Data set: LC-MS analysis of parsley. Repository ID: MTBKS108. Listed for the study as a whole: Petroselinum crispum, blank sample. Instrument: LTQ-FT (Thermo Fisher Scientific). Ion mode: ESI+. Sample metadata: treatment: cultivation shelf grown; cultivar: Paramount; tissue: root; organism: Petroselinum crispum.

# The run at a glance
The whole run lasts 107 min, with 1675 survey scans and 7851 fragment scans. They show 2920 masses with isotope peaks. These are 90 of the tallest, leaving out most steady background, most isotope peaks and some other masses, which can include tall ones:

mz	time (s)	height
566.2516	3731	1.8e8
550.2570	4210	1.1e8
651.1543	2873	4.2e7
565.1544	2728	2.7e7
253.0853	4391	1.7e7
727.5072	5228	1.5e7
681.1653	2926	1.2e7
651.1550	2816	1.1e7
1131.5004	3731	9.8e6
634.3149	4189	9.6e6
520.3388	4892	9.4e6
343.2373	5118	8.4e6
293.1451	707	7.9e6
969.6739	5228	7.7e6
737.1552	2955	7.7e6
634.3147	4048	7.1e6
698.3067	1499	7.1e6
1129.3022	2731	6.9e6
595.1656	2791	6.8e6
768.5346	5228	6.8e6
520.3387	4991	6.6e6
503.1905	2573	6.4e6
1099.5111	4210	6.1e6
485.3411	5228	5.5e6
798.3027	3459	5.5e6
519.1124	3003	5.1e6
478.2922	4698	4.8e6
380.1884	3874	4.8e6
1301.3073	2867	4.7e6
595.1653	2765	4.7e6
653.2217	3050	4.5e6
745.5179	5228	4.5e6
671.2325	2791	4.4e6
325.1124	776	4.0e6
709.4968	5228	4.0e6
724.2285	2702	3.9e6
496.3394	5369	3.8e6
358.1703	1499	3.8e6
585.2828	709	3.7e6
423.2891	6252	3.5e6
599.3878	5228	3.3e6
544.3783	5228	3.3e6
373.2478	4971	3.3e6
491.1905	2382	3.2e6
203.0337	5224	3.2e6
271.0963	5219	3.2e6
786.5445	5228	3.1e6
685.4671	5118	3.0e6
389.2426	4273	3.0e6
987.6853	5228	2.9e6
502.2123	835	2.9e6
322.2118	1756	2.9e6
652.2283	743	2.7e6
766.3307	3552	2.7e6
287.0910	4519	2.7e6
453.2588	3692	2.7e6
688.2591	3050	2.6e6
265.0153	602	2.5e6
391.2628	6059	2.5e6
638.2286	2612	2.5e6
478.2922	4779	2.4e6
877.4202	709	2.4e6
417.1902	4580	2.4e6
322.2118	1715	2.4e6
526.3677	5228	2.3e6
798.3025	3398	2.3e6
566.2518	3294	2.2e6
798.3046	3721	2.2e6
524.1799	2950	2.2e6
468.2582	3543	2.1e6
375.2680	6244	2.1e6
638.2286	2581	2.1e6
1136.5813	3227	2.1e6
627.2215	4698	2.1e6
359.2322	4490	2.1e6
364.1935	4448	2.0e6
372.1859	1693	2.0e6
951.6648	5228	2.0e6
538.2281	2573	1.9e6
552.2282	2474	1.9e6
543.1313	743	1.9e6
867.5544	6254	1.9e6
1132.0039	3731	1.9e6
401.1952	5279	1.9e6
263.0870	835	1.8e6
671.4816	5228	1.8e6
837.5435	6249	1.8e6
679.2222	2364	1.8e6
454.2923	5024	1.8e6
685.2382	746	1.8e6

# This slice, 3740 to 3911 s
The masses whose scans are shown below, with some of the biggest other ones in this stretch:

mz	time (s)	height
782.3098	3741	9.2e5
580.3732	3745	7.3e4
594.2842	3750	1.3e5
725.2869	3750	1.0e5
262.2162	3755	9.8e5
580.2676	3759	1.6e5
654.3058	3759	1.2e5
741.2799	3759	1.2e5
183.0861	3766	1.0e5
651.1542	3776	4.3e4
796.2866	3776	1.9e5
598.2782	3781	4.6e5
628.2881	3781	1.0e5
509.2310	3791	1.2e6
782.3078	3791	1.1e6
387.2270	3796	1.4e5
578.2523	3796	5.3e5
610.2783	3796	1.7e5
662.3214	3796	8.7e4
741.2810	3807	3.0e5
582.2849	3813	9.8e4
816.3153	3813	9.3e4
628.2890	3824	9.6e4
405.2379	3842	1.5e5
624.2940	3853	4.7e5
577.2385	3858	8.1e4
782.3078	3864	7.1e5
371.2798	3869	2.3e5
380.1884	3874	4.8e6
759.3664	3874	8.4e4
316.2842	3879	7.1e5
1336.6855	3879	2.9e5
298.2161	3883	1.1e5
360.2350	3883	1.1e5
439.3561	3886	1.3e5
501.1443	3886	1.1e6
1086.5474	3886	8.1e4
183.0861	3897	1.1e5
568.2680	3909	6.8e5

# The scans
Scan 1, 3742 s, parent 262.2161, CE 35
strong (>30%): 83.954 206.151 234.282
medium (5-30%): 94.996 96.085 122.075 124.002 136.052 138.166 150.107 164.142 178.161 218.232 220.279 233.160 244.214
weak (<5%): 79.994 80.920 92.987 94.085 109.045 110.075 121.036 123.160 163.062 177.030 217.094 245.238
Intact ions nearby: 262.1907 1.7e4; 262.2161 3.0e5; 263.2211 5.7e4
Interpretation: Tentative composition C17H28NO+. Another ion of the same compound would help confirm this. Some main peaks are unassigned, so the spectrum may be mixed.

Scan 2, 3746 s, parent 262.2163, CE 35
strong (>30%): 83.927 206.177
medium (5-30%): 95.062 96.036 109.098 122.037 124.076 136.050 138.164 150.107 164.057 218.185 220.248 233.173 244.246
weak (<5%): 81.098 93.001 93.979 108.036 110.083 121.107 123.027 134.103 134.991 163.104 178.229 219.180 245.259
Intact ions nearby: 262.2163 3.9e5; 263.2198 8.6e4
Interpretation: Tentative composition C17H28NO+. Another ion of the same compound would help confirm this. Some main peaks are unassigned, so the spectrum may be mixed.

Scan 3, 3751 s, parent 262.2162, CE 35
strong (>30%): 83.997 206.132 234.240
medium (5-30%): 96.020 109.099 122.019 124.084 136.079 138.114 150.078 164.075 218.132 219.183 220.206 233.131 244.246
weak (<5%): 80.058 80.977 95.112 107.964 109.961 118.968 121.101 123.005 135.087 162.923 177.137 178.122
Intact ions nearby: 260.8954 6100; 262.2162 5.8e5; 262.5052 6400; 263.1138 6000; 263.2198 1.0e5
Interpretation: Tentative composition C17H28NO+. Another ion of the same compound would help confirm this. Some main peaks are unassigned, so the spectrum may be mixed.

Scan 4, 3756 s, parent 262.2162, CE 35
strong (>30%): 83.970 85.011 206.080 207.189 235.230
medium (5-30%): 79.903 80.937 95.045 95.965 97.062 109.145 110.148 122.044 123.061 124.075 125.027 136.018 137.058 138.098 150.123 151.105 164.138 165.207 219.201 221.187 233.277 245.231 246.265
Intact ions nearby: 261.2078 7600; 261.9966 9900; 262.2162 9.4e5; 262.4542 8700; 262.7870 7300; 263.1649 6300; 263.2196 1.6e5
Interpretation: Tentative composition C17H28NO+. Another ion of the same compound would help confirm this. Some main peaks are unassigned, so the spectrum may be mixed.

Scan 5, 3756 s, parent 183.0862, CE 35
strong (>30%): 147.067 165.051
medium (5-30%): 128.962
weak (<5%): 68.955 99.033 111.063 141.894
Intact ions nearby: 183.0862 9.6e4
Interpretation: Tentative composition C6H15O6+. Some main peaks are unassigned, so the spectrum may be mixed.

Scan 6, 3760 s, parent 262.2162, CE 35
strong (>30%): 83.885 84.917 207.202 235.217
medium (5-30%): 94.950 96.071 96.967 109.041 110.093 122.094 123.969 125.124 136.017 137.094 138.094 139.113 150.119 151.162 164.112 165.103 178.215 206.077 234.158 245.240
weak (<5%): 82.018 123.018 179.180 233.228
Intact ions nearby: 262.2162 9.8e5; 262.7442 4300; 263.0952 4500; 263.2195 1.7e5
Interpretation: Tentative composition C17H28NO+. Another ion of the same compound would help confirm this. Some main peaks are unassigned, so the spectrum may be mixed.

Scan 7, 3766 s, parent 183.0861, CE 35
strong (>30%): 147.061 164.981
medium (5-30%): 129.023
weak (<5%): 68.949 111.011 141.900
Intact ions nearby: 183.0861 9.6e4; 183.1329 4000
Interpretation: Tentative composition C6H15O6+. A better scan would help confirm this. Some main peaks are unassigned, so the spectrum may be mixed.

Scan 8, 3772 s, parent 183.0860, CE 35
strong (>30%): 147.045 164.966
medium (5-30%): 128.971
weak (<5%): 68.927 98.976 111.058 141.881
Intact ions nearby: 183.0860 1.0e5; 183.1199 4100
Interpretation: Tentative composition C6H15O6+. A better scan would help confirm this. Some main peaks are unassigned, so the spectrum may be mixed.

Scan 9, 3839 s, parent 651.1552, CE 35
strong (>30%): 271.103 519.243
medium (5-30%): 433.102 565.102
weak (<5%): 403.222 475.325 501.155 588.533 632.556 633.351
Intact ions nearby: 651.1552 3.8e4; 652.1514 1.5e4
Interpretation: Composition C29H31O17+; not identified further. A better scan would help confirm this.

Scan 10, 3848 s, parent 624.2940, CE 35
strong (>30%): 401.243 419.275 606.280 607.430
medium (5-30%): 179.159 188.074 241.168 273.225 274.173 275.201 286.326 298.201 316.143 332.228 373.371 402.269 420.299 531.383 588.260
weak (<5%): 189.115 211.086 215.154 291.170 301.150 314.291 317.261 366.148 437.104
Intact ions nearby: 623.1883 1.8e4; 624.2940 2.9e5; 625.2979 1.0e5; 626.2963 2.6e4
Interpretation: Formula candidates: C30H52NNaO5PS2+ 0.18.

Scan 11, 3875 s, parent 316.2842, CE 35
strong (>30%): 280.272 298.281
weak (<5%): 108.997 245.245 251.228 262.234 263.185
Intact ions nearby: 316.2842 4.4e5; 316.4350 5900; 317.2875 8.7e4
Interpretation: Tentative composition C18H38NO3+. Some main peaks are unassigned, so the spectrum may be mixed.

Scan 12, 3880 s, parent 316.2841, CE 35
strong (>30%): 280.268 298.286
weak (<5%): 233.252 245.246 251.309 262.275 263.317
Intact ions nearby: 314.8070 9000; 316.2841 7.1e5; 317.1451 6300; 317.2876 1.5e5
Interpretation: Tentative composition C18H38NO3+. Some main peaks are unassigned, so the spectrum may be mixed.

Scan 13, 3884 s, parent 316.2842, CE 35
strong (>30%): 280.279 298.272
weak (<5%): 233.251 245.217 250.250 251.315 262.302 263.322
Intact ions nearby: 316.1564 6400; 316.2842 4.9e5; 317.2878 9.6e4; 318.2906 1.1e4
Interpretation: Tentative composition C18H38NO3+. A better scan would help confirm this.

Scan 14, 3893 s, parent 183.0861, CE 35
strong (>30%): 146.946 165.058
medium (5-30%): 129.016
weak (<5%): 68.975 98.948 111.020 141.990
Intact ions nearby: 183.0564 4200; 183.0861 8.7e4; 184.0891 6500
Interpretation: Tentative composition C6H15O6+. A better scan would help confirm this. Some main peaks are unassigned, so the spectrum may be mixed.

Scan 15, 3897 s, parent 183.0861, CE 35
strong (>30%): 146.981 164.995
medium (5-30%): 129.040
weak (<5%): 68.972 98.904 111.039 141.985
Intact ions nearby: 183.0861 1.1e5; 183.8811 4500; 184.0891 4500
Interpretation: Tentative composition C6H15O6+. Some main peaks are unassigned, so the spectrum may be mixed.

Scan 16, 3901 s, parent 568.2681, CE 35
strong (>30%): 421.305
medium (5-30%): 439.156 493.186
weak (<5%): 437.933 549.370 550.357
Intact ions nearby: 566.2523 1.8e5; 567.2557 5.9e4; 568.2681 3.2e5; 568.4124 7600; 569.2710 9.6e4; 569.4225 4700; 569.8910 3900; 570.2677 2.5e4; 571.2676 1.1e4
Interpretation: Formula candidates: C27H42N3O8S+ 0.11.

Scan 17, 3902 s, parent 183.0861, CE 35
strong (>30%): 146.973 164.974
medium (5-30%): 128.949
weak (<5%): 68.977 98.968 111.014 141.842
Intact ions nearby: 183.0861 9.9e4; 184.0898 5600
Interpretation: Tentative composition C6H15O6+. A better scan would help confirm this. Some main peaks are unassigned, so the spectrum may be mixed.

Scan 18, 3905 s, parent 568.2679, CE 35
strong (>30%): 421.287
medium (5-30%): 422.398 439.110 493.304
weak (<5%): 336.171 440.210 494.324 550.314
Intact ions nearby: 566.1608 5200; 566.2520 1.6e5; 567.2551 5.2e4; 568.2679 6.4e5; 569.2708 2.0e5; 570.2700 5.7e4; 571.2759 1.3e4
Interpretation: Formula candidates: C28H43NO9P+ 0.27.

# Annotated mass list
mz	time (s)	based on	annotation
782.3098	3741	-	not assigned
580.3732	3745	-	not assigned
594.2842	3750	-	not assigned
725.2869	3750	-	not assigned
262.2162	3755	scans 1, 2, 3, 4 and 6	tentatively C17H28NO+ (the spectrum may be mixed)
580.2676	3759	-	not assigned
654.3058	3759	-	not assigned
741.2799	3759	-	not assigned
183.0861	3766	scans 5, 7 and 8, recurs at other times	tentatively C6H15O6+ (the spectrum may be mixed) (perhaps background, or a peak's tail)
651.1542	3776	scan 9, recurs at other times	probably C29H31O17+ (perhaps background, or a peak's tail)
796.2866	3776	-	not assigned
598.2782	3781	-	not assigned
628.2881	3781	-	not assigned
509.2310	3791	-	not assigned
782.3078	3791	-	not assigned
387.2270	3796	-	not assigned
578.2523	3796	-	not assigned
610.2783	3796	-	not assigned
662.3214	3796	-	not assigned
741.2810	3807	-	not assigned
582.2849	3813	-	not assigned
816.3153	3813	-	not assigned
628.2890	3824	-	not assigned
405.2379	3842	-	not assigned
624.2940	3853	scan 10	not assigned
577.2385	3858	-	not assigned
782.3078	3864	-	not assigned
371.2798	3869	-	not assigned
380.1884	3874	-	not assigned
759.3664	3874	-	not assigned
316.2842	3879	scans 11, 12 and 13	tentatively C18H38NO3+ (the spectrum may be mixed)
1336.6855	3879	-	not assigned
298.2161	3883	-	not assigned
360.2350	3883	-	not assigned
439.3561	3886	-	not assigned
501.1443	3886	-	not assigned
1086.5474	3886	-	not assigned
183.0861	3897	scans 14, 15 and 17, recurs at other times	tentatively C6H15O6+ (the spectrum may be mixed) (perhaps background, or a peak's tail)
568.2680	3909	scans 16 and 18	not assigned